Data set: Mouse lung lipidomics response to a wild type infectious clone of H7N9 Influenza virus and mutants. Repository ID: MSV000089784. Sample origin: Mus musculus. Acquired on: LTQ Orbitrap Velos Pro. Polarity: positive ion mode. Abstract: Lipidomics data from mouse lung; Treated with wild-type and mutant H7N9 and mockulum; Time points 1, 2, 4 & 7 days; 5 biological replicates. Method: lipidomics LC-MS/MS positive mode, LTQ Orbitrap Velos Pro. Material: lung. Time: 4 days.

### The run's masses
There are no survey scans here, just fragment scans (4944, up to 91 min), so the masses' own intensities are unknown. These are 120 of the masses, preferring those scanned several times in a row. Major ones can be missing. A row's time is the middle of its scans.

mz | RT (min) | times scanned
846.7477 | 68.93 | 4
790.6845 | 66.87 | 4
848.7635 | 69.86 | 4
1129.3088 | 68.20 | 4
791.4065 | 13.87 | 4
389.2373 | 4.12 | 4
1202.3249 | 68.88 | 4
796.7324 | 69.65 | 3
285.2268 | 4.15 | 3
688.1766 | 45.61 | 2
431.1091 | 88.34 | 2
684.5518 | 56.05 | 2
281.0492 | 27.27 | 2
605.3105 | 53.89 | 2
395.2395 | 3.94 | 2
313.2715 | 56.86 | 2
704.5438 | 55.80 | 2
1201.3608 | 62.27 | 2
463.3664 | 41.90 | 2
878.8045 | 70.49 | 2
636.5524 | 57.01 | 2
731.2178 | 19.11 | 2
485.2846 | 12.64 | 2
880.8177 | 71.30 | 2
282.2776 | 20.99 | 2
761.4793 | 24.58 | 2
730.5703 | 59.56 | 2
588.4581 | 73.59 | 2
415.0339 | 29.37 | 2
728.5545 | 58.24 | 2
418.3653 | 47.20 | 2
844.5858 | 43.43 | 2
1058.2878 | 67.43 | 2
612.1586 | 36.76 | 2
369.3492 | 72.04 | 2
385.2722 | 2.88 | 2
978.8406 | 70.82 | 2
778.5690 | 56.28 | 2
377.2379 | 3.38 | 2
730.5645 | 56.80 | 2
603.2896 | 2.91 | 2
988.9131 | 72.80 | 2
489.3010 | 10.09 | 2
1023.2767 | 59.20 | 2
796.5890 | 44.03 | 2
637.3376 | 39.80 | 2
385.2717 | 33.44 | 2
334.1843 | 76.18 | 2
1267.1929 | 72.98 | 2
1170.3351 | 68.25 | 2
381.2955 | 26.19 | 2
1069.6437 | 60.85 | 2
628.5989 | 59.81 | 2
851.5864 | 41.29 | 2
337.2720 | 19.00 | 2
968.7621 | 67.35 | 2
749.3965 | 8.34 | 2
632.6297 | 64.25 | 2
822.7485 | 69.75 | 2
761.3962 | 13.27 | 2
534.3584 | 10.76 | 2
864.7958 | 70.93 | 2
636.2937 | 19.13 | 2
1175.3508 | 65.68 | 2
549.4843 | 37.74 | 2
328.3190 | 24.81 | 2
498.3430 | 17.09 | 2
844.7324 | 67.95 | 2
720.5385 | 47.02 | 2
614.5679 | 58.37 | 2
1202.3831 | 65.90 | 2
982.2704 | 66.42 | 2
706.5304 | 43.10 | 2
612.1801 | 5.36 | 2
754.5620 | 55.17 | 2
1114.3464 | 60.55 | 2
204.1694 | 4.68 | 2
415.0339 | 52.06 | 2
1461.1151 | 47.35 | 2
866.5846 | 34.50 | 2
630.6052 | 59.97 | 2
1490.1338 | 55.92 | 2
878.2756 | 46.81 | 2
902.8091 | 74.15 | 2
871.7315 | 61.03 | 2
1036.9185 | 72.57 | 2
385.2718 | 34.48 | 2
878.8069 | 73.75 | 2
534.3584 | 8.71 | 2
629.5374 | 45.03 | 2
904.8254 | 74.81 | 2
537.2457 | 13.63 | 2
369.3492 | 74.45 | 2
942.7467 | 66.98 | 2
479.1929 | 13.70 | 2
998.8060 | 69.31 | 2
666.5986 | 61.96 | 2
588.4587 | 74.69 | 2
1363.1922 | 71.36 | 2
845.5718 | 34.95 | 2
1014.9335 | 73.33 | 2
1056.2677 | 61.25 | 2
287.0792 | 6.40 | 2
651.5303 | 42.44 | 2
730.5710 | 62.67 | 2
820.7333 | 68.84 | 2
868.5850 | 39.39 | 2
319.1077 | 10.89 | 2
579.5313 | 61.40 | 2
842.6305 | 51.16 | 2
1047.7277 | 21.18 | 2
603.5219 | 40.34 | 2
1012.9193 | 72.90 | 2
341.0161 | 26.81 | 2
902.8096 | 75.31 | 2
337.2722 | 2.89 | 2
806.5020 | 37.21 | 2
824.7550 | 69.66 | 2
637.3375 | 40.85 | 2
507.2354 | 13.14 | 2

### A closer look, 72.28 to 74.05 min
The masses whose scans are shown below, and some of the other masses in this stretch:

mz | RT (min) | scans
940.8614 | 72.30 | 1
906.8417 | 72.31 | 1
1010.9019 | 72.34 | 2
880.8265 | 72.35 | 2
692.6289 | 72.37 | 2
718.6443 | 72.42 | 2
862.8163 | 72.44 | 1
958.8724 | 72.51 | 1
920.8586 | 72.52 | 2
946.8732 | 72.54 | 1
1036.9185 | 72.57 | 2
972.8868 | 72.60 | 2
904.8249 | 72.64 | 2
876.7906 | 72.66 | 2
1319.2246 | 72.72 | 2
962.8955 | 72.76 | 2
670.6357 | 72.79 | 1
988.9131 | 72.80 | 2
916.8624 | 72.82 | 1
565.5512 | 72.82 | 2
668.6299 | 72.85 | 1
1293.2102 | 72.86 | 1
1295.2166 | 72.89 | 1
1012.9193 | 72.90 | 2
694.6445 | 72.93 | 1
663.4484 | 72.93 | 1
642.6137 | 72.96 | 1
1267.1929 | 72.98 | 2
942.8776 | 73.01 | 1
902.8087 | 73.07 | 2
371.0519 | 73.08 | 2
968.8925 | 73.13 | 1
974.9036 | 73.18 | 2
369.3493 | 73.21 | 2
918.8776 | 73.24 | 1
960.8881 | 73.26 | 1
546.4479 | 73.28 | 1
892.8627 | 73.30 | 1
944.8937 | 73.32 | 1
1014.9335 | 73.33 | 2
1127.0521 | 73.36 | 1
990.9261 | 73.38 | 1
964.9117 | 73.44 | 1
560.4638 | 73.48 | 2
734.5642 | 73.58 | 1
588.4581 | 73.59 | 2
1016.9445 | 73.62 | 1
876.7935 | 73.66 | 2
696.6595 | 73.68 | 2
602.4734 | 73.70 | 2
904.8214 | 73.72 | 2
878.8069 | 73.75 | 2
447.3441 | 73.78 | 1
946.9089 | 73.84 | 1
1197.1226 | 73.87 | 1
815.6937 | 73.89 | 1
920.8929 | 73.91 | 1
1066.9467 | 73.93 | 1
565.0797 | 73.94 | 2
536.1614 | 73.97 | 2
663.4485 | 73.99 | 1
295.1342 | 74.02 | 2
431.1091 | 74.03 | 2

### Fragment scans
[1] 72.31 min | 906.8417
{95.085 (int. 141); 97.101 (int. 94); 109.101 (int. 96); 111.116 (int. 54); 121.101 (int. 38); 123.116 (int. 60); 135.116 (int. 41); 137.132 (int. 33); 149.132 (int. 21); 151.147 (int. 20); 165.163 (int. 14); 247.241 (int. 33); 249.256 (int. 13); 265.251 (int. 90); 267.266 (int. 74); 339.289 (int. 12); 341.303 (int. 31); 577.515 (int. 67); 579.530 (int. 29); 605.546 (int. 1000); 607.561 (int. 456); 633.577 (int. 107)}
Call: Level 3: TG 54:1 | C57H108O6 | [M+NH4]+.

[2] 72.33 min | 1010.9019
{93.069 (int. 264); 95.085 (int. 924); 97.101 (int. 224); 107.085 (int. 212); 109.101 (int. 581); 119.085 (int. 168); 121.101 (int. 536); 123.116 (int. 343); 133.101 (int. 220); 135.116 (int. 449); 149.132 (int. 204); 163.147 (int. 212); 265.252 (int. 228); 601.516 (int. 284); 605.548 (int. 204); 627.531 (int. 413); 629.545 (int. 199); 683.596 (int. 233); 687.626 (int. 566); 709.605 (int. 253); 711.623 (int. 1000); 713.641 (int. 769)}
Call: Lipid: TG 62:5 (C65H116O6, [M+NH4]+).

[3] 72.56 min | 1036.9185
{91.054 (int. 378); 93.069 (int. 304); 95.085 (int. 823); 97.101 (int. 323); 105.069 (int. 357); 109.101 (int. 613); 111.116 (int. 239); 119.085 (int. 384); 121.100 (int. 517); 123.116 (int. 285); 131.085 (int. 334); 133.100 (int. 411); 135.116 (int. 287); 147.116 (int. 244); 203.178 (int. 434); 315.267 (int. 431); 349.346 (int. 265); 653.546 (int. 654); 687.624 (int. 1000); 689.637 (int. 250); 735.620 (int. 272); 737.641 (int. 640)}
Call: Ion C67H122NO6+, likely [M+NH4]+ of C67H118O6; structure open. Likely class: Glycerolipids.

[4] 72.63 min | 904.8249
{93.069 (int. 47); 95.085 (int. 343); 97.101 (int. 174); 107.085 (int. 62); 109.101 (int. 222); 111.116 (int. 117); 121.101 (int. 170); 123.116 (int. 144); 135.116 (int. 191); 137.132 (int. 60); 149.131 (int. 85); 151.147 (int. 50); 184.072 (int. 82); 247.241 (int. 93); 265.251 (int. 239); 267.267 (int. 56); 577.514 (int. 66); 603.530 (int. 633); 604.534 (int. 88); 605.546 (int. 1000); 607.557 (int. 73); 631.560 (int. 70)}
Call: Fragments: 605.546 C39H73O4+, 603.530 C39H71O4+, 265.251 C18H33O+, 135.116 C10H15+, 109.101 C8H13+, 95.085 C7H11+. triacylglycerol; TG 54:2; C57H106O6; [M+NH4]+.

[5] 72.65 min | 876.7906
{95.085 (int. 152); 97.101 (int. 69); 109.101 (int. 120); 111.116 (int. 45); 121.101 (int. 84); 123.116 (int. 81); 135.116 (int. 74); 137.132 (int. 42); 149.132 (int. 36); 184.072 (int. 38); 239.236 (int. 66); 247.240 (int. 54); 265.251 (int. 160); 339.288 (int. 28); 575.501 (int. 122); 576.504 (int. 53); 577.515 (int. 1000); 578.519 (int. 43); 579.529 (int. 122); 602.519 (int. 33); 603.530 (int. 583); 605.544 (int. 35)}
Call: Ion C55H106NO6+, likely [M+NH4]+ of C55H102O6; structure open. Likely class: Glycerolipids.

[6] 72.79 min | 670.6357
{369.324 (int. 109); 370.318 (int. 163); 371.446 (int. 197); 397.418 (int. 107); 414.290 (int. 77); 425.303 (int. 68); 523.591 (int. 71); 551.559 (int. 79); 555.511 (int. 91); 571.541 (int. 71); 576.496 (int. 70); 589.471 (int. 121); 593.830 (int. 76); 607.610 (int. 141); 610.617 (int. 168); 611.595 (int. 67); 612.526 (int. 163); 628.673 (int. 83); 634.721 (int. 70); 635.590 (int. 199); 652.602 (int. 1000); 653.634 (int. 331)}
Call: Best ion formula, uncertain: C45H82NO2+. What was isolated is the M+2 isotope of that ion.

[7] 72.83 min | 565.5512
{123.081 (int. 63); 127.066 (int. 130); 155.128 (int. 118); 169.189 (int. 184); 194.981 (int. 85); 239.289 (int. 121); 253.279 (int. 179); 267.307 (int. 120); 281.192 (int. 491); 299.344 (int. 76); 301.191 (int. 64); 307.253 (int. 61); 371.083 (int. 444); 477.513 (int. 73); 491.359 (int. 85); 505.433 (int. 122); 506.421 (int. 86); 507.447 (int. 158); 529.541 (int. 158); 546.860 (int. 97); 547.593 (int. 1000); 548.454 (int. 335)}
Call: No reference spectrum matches. No confident formula. Low-mass fragments fit 155.128 C7H15N4+.

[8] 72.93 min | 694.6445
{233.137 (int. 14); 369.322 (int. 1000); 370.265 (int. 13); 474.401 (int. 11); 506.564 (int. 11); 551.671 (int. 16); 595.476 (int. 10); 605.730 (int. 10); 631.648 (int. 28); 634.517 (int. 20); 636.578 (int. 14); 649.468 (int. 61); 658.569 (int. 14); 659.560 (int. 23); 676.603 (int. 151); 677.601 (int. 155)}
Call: Best ion formula, uncertain: C47H84NO2+. A better scan would help confirm this. Some main peaks are unassigned, so the spectrum may be mixed.

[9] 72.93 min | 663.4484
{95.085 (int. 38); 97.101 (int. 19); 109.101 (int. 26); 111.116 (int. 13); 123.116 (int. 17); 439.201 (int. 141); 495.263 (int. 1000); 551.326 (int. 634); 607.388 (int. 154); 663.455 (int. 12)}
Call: [M+H]+ of C42H63O4P, probably Tris(2,4-di-tert-butylphenyl)phosphate, CC(C)(C)c1ccc(OP(=O)(Oc2ccc(C(C)(C)C)cc2C(C)(C)C)Oc2ccc(C(C)(C)C)cc2C(C)(C)C)c(C(C)(C)C)c1. Likely class: Organic phosphoric acids and derivatives.
Ranked candidates for C42H63O4P [M+H]+: Tris(2,4-di-tert-butylphenyl)phosphate, CC(C)(C)c1ccc(OP(=O)(Oc2ccc(C(C)(C)C)cc2C(C)(C)C)Oc2ccc(C(C)(C)C)cc2C(C)(C)C)c(C(C)(C)C)c1 0.80; tris(3,5-ditert-butylphenyl) phosphate, CC(C)(C)c1cc(OP(=O)(Oc2cc(C(C)(C)C)cc(C(C)(C)C)c2)Oc2cc(C(C)(C)C)cc(C(C)(C)C)c2)cc(C(C)(C)C)c1 0.04; none of these 0.16

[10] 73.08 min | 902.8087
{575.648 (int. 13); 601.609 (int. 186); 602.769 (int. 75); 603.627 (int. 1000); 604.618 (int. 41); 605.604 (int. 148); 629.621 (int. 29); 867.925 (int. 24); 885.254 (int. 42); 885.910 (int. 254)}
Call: Composition C57H108NO6+; not identified further.

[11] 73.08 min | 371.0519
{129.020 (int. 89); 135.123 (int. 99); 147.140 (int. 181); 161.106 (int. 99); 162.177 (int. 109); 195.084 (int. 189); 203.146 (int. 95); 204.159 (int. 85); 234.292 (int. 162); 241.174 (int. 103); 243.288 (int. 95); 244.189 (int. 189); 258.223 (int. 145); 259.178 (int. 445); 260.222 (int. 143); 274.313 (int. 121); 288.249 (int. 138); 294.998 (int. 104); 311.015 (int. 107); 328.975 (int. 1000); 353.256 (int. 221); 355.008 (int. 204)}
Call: Reads as metal adduct ion. A better scan would help confirm this.

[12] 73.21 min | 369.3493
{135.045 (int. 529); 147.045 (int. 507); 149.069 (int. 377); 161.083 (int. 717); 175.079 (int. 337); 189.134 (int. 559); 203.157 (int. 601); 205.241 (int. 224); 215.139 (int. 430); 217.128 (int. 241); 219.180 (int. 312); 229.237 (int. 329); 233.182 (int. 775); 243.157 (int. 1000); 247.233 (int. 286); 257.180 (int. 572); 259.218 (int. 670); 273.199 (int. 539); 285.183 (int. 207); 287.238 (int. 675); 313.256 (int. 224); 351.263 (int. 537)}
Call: Composition C27H45+; not identified further. A better scan would help confirm this. Some main peaks are unassigned, so the spectrum may be mixed.

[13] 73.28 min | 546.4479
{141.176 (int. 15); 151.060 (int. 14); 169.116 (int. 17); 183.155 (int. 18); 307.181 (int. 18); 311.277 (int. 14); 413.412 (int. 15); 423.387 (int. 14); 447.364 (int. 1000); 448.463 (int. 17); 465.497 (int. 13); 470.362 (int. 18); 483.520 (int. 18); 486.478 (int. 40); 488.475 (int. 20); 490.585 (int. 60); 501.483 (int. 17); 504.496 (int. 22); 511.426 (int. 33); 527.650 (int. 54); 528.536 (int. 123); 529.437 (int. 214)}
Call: Best ion formula, uncertain: C34H60NO4+.

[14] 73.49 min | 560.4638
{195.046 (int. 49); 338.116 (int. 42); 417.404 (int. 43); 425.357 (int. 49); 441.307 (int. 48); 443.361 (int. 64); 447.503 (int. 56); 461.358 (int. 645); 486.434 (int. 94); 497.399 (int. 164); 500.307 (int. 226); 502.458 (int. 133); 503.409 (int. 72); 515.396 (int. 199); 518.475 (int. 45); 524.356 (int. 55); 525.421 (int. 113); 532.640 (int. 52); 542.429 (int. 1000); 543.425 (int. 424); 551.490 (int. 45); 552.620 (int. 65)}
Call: Composition C35H62NO4+; not identified further. A better scan would help confirm this.

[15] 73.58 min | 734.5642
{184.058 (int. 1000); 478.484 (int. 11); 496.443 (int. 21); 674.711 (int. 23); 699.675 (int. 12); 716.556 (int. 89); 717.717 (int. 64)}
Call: Composition C40H81NO8P+; not identified further.

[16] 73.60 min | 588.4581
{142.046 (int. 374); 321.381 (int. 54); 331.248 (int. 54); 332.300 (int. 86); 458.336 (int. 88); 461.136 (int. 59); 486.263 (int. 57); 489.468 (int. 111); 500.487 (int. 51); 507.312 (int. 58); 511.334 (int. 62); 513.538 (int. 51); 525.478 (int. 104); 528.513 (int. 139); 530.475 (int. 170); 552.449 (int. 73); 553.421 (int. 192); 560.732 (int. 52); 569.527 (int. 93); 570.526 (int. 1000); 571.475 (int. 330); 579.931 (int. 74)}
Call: Best ion formula, uncertain: C36H62NO5+.

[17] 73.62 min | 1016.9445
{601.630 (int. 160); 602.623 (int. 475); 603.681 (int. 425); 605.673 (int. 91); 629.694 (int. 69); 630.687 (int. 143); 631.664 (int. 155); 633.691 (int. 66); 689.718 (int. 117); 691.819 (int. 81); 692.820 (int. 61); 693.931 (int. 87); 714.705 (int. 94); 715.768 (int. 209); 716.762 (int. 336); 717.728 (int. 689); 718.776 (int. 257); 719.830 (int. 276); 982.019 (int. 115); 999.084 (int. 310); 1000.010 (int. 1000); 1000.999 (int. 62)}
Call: Best ion formula, uncertain: C65H124NO6+. What was isolated is the M+2 isotope of that ion.

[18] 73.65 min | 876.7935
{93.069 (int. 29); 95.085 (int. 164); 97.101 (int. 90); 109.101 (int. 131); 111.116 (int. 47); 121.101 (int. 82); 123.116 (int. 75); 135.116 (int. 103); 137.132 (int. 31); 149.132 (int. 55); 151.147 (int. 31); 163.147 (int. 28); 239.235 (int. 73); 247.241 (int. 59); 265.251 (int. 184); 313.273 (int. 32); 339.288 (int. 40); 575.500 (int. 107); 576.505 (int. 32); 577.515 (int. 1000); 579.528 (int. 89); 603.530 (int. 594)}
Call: Fragment formulas: 603.530 C39H71O4+, 577.515 C37H69O4+, 265.251 C18H33O+. [M+NH4]+ of TG 52:2, C55H102O6 (rule-based lipid annotation).

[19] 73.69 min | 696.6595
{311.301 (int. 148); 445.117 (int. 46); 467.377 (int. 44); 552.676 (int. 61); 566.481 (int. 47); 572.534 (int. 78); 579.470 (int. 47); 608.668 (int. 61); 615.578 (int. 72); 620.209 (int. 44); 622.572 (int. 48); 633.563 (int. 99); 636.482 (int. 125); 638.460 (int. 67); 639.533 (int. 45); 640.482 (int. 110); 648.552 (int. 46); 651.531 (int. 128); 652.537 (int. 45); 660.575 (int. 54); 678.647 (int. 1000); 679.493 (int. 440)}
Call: Best ion formula, uncertain: C47H86NO2+. A better scan would help confirm this.

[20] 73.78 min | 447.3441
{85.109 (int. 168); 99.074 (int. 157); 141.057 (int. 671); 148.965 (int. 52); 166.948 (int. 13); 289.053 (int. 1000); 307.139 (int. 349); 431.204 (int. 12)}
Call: Best ion formula, uncertain: C28H47O4+. A better scan would help confirm this. Some main peaks are unassigned, so the spectrum may be mixed.

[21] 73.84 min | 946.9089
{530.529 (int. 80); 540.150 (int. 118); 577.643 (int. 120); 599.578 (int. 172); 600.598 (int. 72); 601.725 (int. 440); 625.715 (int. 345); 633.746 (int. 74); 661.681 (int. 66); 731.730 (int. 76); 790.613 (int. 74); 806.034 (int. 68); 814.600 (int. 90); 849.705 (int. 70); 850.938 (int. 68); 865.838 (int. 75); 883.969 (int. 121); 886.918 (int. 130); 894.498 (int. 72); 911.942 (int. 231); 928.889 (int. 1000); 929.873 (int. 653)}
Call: Peaks explained: 661.681 C45H89O2+, 530.529 C36H68NO+. Best ion formula, uncertain: C61H120NO5+.

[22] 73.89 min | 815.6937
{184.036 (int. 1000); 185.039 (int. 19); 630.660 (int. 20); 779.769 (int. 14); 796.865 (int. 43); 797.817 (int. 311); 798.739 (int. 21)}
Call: Composition C47H96N2O6P+; not identified further.

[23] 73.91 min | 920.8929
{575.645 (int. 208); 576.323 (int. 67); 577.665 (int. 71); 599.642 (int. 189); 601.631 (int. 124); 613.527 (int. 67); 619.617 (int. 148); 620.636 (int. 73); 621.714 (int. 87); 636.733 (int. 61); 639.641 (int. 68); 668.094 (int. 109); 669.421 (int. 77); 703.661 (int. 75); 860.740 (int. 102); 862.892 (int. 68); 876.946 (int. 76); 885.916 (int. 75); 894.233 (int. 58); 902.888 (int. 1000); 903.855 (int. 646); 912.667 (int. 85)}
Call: Best ion formula, uncertain: C59H118NO5+.

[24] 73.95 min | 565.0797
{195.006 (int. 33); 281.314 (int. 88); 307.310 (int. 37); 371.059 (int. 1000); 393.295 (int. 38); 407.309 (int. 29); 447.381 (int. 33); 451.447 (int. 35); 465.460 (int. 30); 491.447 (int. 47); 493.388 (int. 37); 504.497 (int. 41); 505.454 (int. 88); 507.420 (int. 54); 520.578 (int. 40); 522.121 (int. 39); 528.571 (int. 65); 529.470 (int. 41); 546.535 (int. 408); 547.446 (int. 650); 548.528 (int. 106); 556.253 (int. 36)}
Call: [M+H]+ of C16H26N2O16P2; a weak lead is dTDP-D-glucose, Cc1cn(C2CC(O)C(COP(=O)(O)OP(=O)(O)OC3OC(CO)C(O)C(O)C3O)O2)c(=O)[nH]c1=O or something close to it.

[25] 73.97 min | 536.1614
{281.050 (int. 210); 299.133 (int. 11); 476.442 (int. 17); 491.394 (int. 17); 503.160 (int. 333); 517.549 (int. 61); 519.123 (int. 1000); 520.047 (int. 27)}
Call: Reads as siloxane background ion. A better scan would help confirm this.

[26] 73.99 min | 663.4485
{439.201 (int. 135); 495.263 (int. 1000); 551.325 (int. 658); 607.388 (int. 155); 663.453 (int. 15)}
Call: Assigned product ions: 607.388 C38H56O4P+, 551.325 C34H48O4P+, 495.263 C30H40O4P+, 439.201 C26H32O4P+. [M+H]+ of C42H63O4P, probably Tris(2,4-di-tert-butylphenyl)phosphate, CC(C)(C)c1ccc(OP(=O)(Oc2ccc(C(C)(C)C)cc2C(C)(C)C)Oc2ccc(C(C)(C)C)cc2C(C)(C)C)c(C(C)(C)C)c1. Likely class: Organic phosphoric acids and derivatives.
Ranked candidates for C42H63O4P [M+H]+: Tris(2,4-di-tert-butylphenyl)phosphate, CC(C)(C)c1ccc(OP(=O)(Oc2ccc(C(C)(C)C)cc2C(C)(C)C)Oc2ccc(C(C)(C)C)cc2C(C)(C)C)c(C(C)(C)C)c1 0.80; tris(3,5-ditert-butylphenyl) phosphate, CC(C)(C)c1cc(OP(=O)(Oc2cc(C(C)(C)C)cc(C(C)(C)C)c2)Oc2cc(C(C)(C)C)cc(C(C)(C)C)c2)cc(C(C)(C)C)c1 0.04; none of these 0.16

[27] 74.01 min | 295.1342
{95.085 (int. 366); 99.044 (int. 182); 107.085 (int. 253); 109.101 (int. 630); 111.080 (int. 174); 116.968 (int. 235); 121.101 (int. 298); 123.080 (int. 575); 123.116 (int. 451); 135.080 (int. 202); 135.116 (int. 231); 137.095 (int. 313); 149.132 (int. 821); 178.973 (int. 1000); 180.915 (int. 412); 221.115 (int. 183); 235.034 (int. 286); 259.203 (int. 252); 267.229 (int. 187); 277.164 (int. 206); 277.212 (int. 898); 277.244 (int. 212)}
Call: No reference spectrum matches. No confident formula. Low-mass fragments fit 149.132 C11H17+, 123.116 C9H15+, 123.080 C8H11O+, 109.101 C8H13+, 95.085 C7H11+.

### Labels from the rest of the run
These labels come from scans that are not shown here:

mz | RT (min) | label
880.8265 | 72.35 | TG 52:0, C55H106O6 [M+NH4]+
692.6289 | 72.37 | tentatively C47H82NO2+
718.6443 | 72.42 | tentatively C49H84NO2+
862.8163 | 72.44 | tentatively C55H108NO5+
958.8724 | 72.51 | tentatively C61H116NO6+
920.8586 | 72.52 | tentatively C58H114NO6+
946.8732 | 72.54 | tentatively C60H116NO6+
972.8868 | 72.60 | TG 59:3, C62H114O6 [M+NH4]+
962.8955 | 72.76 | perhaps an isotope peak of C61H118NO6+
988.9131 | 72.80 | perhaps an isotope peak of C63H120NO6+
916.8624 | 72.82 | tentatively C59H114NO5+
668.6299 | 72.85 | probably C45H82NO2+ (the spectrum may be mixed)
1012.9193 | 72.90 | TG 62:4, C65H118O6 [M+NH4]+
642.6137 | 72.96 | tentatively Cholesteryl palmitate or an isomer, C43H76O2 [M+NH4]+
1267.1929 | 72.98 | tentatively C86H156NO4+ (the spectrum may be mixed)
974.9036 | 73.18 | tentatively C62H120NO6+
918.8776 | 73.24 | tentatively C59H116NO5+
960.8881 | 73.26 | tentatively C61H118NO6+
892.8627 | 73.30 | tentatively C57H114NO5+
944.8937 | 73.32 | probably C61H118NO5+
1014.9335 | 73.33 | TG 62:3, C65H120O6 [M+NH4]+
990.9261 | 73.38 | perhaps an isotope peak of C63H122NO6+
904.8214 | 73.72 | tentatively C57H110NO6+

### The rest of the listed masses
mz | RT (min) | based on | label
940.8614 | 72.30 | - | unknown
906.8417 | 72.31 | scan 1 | TG 54:1, C57H108O6 [M+NH4]+
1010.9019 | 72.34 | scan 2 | TG 62:5, C65H116O6 [M+NH4]+
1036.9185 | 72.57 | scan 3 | probably C67H118O6 [M+NH4]+
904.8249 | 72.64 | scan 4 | TG 54:2, C57H106O6 [M+NH4]+
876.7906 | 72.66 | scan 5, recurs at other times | probably C55H102O6 [M+NH4]+ (perhaps background, or a peak's tail)
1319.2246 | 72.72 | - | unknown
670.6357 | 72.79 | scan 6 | perhaps an isotope peak of C45H82NO2+
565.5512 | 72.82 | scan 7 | unknown
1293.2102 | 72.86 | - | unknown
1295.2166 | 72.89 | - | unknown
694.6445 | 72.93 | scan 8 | tentatively C47H84NO2+ (the spectrum may be mixed)
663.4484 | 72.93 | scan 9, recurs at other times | likely Tris(2,4-di-tert-butylphenyl)phosphate, C42H63O4P [M+H]+, usually a lab contaminant (perhaps background, or a peak's tail)
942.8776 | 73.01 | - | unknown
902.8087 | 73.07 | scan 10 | C57H108NO6+
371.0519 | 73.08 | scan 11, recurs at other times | probably a metal adduct ion (perhaps background, or a peak's tail)
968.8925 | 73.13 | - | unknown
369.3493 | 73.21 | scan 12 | probably C27H45+ (the spectrum may be mixed)
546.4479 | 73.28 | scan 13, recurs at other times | tentatively C34H60NO4+ (perhaps background, or a peak's tail)
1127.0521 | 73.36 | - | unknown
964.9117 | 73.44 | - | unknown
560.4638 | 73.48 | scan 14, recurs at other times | probably C35H62NO4+ (perhaps background, or a peak's tail)
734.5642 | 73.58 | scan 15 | probably C40H81NO8P+
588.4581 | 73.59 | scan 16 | tentatively C36H62NO5+
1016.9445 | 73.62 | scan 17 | perhaps an isotope peak of C65H124NO6+
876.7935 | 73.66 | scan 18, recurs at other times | TG 52:2, C55H102O6 [M+NH4]+ (perhaps background, or a peak's tail)
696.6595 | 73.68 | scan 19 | tentatively C47H86NO2+
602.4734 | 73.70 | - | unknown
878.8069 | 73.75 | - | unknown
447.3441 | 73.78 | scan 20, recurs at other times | tentatively C28H47O4+ (the spectrum may be mixed) (perhaps background, or a peak's tail)
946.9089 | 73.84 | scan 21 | tentatively C61H120NO5+
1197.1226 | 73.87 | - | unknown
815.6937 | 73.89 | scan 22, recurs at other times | C47H96N2O6P+ (perhaps background, or a peak's tail)
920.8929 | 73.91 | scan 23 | tentatively C59H118NO5+
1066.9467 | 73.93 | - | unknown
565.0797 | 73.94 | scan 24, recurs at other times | tentatively dTDP-D-glucose or an isomer, C16H26N2O16P2 [M+H]+ (perhaps background, or a peak's tail)
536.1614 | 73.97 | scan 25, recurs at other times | probably a siloxane background ion (perhaps background, or a peak's tail)
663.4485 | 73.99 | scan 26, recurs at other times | likely Tris(2,4-di-tert-butylphenyl)phosphate, C42H63O4P [M+H]+, usually a lab contaminant (perhaps background, or a peak's tail)
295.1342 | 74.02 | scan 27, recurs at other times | unknown (perhaps background, or a peak's tail)
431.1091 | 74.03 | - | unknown